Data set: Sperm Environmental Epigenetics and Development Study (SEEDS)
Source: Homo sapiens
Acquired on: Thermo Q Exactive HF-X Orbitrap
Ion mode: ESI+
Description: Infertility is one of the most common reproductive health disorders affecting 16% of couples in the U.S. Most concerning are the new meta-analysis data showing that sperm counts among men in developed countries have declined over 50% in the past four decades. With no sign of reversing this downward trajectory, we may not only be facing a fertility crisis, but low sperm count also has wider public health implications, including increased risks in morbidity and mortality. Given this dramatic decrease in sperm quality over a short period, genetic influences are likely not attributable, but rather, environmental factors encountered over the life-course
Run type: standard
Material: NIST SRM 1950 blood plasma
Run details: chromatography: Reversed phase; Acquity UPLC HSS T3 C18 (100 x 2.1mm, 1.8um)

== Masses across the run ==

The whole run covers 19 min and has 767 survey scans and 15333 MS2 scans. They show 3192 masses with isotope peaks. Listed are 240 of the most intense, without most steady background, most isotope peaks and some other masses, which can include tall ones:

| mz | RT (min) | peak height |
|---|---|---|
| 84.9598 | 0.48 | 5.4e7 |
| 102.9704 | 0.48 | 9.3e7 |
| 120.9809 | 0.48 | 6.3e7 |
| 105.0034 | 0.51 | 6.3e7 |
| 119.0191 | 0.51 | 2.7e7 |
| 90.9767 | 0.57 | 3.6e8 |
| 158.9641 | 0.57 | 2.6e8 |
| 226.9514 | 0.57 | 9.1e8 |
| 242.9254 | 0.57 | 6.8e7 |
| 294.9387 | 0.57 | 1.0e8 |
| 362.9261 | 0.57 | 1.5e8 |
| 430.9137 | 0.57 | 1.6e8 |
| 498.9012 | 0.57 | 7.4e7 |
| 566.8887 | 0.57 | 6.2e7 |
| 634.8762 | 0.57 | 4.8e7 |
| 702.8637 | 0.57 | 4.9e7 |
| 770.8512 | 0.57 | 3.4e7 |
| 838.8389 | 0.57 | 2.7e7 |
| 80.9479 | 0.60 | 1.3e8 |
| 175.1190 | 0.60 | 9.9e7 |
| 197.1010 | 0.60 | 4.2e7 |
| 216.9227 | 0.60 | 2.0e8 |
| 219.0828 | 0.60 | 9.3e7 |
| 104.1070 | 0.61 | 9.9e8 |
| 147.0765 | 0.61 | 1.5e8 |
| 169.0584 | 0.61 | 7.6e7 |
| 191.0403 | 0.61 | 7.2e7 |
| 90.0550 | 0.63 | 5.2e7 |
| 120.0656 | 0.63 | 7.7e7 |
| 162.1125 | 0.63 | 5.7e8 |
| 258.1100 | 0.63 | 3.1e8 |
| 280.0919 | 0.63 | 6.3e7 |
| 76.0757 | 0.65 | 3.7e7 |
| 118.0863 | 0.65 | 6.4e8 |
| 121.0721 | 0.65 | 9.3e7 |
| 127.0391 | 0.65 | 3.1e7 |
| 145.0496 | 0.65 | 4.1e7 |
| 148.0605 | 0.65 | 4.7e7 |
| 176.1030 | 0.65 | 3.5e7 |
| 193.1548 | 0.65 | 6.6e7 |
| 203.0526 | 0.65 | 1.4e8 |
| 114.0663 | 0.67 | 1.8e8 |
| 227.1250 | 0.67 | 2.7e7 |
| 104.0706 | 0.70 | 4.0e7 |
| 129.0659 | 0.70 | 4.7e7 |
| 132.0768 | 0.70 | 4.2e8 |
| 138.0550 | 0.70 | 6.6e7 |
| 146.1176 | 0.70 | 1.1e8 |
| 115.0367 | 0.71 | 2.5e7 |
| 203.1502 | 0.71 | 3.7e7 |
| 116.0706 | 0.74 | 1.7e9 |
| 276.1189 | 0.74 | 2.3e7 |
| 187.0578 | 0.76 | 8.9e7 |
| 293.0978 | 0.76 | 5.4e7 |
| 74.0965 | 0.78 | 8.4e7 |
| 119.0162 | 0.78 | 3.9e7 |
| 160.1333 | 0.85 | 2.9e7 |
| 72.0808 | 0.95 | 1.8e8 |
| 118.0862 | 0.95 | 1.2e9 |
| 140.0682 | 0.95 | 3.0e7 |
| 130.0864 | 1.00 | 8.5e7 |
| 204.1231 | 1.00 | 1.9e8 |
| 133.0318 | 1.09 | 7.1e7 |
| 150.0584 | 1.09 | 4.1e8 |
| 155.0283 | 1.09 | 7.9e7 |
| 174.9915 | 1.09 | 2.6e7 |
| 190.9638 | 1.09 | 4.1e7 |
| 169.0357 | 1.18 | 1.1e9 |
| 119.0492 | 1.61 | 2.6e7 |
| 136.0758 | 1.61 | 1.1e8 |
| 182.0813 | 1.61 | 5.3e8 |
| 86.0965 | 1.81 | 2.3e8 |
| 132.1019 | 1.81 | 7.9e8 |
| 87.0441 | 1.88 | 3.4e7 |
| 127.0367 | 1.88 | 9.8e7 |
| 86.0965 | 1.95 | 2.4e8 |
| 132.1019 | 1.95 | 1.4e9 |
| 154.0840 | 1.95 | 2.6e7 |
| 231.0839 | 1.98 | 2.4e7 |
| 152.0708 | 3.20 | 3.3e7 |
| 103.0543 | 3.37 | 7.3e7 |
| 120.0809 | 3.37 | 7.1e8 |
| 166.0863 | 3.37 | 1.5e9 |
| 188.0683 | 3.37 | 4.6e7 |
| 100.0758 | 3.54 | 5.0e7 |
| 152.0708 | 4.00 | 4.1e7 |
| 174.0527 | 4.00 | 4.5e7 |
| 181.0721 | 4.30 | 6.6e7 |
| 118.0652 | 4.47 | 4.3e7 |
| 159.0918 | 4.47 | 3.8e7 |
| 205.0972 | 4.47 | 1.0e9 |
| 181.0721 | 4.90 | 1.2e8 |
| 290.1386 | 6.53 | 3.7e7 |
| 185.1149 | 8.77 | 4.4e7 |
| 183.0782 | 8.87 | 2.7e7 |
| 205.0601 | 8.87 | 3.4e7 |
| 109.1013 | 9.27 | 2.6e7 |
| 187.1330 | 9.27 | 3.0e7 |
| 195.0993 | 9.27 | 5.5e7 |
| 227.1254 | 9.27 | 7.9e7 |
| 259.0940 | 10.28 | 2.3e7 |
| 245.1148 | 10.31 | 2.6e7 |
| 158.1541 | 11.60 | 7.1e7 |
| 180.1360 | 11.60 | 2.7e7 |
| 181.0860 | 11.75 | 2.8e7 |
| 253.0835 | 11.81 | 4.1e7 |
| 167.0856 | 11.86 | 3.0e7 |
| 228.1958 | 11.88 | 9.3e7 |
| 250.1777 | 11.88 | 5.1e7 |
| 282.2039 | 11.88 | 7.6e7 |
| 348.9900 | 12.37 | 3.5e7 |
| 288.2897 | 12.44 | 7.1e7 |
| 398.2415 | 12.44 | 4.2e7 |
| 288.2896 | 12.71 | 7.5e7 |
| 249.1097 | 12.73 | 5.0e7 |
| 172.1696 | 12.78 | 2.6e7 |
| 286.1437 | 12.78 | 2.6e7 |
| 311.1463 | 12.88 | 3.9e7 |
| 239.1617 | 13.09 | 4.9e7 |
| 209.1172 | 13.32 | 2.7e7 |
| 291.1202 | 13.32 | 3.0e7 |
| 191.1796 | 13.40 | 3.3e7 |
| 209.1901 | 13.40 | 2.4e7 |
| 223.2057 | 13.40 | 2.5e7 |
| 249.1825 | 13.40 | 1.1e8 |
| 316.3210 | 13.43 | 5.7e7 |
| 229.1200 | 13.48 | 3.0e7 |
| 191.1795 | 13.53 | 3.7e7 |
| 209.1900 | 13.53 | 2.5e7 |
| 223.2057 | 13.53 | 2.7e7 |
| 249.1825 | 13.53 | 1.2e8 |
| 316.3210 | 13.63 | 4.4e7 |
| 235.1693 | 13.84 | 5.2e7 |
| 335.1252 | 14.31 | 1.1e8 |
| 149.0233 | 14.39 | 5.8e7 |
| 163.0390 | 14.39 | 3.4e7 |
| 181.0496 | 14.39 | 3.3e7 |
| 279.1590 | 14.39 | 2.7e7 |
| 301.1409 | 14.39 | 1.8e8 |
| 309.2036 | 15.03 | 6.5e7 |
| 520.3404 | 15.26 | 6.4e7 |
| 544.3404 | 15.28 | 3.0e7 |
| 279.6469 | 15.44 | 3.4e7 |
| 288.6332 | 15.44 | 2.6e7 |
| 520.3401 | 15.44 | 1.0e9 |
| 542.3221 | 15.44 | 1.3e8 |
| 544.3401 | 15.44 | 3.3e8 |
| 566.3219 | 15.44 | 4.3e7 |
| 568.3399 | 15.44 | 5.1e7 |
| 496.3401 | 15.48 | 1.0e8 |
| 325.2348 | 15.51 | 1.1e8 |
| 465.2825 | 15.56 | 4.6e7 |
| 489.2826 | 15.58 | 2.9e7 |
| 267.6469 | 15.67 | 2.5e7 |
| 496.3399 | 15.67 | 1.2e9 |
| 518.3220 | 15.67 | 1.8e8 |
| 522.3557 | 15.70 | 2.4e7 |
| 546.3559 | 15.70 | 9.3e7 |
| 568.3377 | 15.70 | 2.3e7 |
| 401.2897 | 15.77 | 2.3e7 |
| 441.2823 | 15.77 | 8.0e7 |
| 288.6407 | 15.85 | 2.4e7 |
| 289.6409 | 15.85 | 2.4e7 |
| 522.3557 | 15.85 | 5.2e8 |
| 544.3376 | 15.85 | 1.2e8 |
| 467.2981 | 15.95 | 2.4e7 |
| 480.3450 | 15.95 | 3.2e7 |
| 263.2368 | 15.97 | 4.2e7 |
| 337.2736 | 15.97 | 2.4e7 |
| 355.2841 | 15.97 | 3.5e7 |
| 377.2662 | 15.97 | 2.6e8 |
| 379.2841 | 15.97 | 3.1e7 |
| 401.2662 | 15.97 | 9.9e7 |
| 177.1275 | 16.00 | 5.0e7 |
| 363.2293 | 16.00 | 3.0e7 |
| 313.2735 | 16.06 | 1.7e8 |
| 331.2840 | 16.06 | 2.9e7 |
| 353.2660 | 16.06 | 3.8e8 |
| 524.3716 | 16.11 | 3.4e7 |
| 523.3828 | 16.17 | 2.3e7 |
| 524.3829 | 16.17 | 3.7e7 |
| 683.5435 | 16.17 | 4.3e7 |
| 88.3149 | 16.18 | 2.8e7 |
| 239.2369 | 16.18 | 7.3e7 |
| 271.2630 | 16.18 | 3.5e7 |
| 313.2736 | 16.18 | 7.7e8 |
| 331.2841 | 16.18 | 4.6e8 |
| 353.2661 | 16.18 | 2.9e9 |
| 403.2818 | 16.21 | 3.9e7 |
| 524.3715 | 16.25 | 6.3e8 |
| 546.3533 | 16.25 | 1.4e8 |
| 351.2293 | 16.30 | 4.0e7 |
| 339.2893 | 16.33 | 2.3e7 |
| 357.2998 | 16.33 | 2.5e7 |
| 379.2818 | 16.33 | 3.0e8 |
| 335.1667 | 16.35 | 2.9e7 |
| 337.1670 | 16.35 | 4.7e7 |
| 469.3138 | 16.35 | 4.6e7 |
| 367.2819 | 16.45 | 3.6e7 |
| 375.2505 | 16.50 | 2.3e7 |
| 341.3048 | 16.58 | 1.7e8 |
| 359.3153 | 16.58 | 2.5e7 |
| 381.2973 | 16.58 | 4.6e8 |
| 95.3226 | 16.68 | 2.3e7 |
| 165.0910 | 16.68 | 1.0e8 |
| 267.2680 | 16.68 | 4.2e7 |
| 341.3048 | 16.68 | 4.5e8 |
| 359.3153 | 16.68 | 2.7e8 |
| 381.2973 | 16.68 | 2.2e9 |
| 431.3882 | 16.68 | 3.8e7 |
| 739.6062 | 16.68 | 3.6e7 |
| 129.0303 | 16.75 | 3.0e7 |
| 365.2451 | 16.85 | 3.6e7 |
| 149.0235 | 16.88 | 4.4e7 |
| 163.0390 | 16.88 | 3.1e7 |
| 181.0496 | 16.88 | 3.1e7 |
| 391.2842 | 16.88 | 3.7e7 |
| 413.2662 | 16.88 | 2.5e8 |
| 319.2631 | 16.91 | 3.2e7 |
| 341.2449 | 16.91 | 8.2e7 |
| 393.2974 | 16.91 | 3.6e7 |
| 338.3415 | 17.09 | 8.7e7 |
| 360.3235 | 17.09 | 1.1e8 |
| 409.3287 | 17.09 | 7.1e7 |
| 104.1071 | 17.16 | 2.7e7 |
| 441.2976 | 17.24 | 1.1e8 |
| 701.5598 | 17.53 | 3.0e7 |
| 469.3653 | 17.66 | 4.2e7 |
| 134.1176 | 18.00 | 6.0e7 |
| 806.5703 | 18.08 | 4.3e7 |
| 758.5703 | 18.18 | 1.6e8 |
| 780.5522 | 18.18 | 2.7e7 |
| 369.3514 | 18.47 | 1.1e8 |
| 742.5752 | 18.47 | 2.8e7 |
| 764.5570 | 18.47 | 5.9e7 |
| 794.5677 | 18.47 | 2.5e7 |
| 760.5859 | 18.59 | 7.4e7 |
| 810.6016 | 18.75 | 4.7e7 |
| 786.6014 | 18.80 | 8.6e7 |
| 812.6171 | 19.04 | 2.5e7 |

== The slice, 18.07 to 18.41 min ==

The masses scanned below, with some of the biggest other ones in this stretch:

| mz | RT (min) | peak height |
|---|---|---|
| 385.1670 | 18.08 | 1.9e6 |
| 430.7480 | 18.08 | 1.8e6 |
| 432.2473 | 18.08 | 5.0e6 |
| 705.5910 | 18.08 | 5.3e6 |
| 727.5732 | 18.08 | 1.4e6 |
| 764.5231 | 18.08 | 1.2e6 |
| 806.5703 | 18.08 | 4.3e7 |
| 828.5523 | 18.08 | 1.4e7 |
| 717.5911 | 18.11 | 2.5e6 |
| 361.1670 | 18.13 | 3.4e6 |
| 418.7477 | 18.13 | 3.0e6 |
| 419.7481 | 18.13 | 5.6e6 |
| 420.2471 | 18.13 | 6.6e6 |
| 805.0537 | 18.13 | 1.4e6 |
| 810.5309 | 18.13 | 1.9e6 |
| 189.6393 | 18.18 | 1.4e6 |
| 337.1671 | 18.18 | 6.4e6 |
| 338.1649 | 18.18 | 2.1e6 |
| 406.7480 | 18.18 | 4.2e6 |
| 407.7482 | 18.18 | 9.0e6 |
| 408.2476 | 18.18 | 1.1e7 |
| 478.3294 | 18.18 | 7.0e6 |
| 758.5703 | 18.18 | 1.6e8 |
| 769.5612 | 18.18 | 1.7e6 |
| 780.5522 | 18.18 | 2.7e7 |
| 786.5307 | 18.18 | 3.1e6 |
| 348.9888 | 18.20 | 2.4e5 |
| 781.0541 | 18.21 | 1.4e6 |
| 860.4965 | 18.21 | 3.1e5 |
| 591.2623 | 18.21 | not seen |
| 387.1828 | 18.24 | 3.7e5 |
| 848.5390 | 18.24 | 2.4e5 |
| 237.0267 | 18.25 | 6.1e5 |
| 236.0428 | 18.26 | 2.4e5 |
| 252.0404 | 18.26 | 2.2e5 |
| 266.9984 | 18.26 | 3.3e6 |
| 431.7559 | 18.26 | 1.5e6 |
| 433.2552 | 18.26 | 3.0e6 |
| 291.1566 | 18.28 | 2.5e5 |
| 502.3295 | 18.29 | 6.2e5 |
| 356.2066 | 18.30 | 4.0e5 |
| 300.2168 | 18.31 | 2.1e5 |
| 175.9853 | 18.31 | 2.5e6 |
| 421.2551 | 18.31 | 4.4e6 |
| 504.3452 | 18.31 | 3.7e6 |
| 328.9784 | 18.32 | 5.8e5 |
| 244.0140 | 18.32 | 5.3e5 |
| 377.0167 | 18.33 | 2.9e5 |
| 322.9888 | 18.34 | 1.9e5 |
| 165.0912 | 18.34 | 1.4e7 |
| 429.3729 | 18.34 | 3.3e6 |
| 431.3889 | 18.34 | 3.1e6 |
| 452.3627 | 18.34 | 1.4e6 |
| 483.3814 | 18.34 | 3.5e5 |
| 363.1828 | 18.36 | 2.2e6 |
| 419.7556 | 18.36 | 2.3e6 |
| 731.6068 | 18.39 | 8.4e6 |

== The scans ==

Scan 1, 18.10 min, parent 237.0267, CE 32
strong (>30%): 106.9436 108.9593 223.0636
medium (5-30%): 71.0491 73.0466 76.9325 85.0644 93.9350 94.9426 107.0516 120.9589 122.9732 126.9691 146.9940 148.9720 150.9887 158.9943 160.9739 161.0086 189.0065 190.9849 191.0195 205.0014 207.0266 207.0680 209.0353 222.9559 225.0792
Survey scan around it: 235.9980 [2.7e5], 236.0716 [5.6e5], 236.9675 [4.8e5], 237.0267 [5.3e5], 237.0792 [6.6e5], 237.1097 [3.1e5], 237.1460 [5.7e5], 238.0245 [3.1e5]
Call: By mass alone: 85.0644 C5H9O+, 71.0491 C4H7O+. No confident formula. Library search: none. The spectrum may be mixed.

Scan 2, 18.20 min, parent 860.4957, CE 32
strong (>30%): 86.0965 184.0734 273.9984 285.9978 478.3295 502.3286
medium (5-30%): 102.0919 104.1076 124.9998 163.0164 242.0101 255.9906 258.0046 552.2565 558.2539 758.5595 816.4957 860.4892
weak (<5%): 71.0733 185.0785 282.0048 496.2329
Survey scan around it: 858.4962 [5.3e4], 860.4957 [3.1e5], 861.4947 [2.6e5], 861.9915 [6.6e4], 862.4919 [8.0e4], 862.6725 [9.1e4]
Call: By mass alone: 102.0919 C5H12NO+, 86.0965 C5H12N+. No confident formula. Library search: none.

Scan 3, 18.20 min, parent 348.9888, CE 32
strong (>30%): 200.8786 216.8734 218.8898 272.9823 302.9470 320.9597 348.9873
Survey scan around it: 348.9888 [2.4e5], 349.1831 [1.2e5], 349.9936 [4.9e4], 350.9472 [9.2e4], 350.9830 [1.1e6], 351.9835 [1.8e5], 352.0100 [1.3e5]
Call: Likely inorganic or metal-containing ion. Confidence 0.65.

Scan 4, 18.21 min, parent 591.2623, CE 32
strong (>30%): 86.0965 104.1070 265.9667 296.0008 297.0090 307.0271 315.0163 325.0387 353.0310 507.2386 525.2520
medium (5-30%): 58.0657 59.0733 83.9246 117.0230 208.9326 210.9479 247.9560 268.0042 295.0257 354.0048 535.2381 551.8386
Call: By mass alone: 104.1070 C5H14NO+, 86.0965 C5H12N+, 58.0657 C3H8N+. No confident formula. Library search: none.

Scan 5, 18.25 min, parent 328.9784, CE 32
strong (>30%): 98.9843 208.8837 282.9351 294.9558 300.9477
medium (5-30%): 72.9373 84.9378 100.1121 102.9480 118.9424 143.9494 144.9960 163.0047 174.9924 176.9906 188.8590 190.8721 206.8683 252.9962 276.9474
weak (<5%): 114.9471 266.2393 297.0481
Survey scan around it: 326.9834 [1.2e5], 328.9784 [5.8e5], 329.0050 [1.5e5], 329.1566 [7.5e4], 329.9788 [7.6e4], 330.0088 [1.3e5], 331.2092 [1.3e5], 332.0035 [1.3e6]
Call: Likely inorganic or metal-containing ion. Confidence 0.80.

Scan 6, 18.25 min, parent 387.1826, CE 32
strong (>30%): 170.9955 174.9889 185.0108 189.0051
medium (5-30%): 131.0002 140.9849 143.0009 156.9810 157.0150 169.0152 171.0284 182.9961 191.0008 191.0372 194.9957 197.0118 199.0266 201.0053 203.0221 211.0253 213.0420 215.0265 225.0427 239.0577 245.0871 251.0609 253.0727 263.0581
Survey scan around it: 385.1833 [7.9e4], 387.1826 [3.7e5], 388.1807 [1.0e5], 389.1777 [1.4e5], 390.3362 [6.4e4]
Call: Likely metal adduct ion. Confidence 0.83.

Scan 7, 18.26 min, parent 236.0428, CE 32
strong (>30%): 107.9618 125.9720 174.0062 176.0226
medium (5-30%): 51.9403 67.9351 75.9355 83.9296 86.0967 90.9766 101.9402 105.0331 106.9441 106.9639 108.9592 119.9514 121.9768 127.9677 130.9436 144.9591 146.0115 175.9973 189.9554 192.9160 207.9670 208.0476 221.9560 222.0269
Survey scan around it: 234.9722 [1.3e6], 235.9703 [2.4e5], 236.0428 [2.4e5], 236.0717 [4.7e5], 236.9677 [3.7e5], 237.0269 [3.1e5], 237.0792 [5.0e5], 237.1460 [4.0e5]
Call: Likely inorganic or metal-containing ion. Confidence 0.80. The spectrum may be mixed.

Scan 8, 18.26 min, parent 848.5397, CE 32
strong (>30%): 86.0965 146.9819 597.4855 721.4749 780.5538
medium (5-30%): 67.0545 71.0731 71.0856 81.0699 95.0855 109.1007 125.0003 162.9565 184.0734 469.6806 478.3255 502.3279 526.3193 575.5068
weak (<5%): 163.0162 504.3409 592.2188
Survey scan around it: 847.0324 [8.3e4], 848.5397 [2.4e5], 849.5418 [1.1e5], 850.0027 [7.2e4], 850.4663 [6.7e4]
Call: By mass alone: 95.0855 C7H11+, 86.0965 C5H12N+, 81.0699 C6H9+, 71.0856 C5H11+, 67.0545 C5H7+. No confident formula. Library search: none.

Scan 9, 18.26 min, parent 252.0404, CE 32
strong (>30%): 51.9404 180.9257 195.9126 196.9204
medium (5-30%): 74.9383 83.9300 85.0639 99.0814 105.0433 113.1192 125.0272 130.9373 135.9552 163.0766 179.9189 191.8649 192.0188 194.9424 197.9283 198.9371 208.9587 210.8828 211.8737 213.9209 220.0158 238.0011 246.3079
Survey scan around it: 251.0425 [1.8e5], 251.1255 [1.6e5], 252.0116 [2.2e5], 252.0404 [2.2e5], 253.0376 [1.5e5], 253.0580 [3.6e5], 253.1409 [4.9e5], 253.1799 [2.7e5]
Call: Likely inorganic or metal-containing ion. Confidence 0.65. The spectrum may be mixed.

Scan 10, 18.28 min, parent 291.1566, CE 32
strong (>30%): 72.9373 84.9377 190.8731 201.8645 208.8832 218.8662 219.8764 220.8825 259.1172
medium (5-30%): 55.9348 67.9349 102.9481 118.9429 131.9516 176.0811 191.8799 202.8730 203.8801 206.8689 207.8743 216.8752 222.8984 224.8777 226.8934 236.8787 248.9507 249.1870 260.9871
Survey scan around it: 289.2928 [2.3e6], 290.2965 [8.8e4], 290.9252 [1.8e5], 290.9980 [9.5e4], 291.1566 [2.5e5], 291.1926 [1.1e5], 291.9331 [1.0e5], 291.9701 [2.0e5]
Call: Likely inorganic or metal-containing ion. Confidence 0.80. The spectrum may be mixed.

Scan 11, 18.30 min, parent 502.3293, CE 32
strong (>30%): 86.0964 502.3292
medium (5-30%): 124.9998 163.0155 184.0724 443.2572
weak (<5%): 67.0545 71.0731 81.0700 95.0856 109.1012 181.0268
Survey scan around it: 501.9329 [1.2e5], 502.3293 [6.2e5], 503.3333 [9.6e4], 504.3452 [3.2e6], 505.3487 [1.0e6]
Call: Likely formula C26H48NO6P ([M+H]+, ion C26H49NO6P+). Confidence 0.73. Likely class: Glycerophospholipids.
Fragment ions:
  502.3292: C26H49NO6P+ (precursor)
  443.2572: C23H40O6P+
  181.0268: C5H10O5P+
  163.0155: C5H8O4P+
  124.9998: C2H6O4P+
  109.1012: C8H13+
  95.0856: C7H11+
  86.0964: C5H12N+
  81.0700: C6H9+
  67.0545: C5H7+

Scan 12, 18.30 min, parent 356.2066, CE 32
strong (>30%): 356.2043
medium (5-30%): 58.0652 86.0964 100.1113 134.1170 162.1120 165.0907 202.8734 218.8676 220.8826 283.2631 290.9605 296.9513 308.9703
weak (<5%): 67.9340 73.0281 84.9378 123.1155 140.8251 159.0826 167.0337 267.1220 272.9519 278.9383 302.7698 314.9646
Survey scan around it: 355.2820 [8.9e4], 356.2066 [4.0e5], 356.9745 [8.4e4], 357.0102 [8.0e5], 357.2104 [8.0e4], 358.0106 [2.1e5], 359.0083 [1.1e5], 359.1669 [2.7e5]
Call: By mass alone: 86.0964 C5H12N+, 73.0281 C3H5O2+, 58.0652 C3H8N+. No confident formula. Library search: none.

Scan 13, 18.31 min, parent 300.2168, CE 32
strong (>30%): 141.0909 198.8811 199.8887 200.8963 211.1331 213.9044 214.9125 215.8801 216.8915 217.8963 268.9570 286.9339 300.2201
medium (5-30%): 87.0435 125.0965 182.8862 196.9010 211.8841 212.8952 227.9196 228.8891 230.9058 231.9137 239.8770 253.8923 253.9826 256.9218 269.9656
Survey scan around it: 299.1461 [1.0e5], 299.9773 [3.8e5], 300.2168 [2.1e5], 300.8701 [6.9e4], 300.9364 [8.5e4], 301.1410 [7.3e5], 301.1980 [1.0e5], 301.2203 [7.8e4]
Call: By mass alone: 141.0909 C8H13O2+, 125.0965 C8H13O+. No confident formula. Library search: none. The spectrum may be mixed.

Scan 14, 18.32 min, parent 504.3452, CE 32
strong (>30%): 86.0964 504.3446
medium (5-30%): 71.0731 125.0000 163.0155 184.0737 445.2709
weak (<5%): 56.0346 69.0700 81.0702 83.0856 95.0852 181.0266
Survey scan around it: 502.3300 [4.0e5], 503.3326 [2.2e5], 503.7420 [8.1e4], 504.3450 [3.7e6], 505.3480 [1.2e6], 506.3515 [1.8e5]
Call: Tentative composition C26H51NO6P+. Confidence 0.84. Likely class: Glycerophospholipids.
Fragment ions:
  504.3446: C26H51NO6P+ (precursor)
  445.2709: C23H42O6P+
  184.0737: C5H15NO4P+
  181.0266: C5H10O5P+
  163.0155: C5H8O4P+
  125.0000: C2H6O4P+
  95.0852: C7H11+
  86.0964: C5H12N+
  83.0856: C6H11+
  81.0702: C6H9+
  69.0700: C5H9+

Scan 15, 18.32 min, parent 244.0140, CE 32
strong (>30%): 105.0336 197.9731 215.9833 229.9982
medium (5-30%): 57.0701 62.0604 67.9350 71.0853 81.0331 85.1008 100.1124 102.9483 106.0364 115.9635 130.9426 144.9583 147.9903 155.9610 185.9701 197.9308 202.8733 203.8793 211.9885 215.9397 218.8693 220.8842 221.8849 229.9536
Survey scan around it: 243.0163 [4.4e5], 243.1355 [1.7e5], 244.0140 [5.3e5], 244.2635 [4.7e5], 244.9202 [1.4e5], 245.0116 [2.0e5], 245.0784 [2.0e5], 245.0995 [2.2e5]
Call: Losses from the precursor: C2H4 to 215.9833, C2H6O to 197.9731. By mass alone: 62.0604 C2H8NO+. No confident formula. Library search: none. The spectrum may be mixed.

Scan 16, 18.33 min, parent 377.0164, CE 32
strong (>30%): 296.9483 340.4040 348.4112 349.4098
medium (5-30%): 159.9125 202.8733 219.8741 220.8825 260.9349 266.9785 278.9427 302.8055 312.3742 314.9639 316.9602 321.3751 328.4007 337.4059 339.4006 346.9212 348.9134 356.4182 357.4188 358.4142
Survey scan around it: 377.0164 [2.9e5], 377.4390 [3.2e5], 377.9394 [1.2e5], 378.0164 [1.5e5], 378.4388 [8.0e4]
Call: Likely inorganic or metal-containing ion. A better scan would help confirm this. Confidence 0.78. The spectrum may be mixed.

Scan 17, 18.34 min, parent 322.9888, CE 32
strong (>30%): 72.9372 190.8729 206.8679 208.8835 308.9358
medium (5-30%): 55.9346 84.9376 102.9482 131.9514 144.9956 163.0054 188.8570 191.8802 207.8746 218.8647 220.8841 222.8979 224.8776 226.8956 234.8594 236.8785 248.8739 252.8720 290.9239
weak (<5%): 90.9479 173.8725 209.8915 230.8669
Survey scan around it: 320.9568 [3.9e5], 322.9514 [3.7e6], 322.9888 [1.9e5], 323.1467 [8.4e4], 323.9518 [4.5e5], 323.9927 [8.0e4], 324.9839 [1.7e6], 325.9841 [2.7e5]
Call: Likely inorganic or metal-containing ion. Confidence 0.80. The spectrum may be mixed.

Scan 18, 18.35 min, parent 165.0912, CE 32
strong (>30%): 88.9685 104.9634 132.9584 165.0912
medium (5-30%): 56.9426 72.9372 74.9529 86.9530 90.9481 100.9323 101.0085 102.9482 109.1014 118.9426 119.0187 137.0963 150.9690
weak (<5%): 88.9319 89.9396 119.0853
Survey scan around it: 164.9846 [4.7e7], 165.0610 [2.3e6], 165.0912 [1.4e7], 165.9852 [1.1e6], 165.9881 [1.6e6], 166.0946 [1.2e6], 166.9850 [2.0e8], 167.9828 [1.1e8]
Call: Ion formula C10H13O2+; adduct and structure open. May be an in-source fragment. Some main peaks are unassigned, so the spectrum may be mixed. The spectrum may be mixed.

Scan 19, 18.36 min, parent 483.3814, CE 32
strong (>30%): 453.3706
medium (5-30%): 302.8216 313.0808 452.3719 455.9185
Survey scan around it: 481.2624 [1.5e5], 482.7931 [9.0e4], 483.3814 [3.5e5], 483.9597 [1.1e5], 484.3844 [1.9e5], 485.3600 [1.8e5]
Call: Tentative composition C30H52NaO3+. Confidence 0.52.
Ranked candidates for C30H52O3 [M+Na]+:
  Protopanaxadiol, CC(C)=CCCC(C)(O)C1CCC2(C)C1C(O)CC1C3(C)CCC(O)C(C)(C)C3CCC12C, p=0.34
  not listed, p=0.66
Fragment ions:
  453.3706: C29H50NaO2+

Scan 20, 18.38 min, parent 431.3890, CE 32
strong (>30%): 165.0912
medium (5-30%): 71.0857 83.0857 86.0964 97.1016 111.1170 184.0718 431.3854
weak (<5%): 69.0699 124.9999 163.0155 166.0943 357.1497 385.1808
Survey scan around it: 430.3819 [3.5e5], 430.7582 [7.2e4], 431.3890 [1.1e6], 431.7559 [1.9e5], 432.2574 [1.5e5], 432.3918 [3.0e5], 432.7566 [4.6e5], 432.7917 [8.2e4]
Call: By mass alone: 165.0912 C10H13O2+, 111.1170 C8H15+, 97.1016 C7H13+, 86.0964 C5H12N+, 83.0857 C6H11+, 71.0857 C5H11+. No confident formula. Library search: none.

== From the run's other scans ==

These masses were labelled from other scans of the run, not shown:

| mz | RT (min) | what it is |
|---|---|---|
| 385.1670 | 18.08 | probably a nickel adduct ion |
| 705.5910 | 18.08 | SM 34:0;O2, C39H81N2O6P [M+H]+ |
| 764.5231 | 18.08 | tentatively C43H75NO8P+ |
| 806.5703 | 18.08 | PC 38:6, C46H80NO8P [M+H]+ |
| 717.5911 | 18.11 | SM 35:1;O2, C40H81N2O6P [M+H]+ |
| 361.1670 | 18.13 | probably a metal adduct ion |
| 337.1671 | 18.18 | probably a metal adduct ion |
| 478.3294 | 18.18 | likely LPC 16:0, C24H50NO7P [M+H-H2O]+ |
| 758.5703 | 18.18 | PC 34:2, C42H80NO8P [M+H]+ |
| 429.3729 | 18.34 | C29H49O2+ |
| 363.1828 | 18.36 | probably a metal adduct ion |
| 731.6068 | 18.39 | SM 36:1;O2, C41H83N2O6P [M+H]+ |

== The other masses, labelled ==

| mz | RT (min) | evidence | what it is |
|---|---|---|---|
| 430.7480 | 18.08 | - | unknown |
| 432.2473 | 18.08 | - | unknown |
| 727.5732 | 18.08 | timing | probably [M+Na]+ of the molecule that gives 705.5910 (SM 34:0;O2) |
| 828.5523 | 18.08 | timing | probably [M+Na]+ of the molecule that gives 806.5703 (PC 38:6) |
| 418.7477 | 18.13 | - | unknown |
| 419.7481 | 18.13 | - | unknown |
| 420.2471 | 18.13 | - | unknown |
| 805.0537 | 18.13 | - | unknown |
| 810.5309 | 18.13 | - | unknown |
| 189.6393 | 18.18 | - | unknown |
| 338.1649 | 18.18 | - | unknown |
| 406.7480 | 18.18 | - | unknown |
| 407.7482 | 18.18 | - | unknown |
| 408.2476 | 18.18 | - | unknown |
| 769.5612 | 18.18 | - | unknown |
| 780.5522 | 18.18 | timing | probably [M+Na]+ of the molecule that gives 758.5703 (PC 34:2) |
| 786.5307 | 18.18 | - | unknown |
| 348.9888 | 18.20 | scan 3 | probably an inorganic or metal-containing ion |
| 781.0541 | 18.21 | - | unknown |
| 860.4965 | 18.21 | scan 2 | unknown |
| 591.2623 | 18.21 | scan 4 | unknown |
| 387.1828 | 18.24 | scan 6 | probably a metal adduct ion |
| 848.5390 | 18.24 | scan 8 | unknown |
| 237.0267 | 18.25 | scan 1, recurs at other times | unknown (perhaps background, or a peak's tail) |
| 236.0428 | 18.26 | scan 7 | probably an inorganic or metal-containing ion |
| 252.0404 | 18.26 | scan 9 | probably an inorganic or metal-containing ion |
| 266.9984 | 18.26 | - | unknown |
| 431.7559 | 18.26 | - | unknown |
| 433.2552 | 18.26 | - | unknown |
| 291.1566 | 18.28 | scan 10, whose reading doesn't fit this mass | unknown |
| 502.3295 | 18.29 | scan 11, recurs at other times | probably C26H48NO6P [M+H]+ (perhaps background, or a peak's tail) |
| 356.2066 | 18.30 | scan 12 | unknown |
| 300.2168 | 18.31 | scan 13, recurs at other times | unknown (perhaps background, or a peak's tail) |
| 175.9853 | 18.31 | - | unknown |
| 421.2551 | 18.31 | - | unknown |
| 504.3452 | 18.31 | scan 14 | tentatively C26H51NO6P+ |
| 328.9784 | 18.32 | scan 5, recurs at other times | probably an inorganic or metal-containing ion (perhaps background, or a peak's tail) |
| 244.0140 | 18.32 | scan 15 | unknown |
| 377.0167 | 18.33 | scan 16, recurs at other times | probably an inorganic or metal-containing ion (perhaps background, or a peak's tail) |
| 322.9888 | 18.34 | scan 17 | probably an inorganic or metal-containing ion |
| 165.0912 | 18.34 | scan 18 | probably C10H13O2+ (the spectrum may be mixed) |
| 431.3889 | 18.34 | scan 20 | unknown |
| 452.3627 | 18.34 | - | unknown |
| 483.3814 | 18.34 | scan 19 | tentatively C30H52NaO3+ |
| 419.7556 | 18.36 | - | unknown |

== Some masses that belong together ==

- At 18.08 min, 2 masses probably come from one molecule, PC 38:6 (C46H80NO8P): 806.5703 [M+H]+ and 828.5523 [M+Na]+.
- At 18.08 min, 2 masses probably come from one molecule, SM 34:0;O2 (C39H81N2O6P): 705.5910 [M+H]+ and 727.5732 [M+Na]+.
- At 18.18 min, 2 masses probably come from one molecule, PC 34:2 (C42H80NO8P): 758.5703 [M+H]+ and 780.5522 [M+Na]+.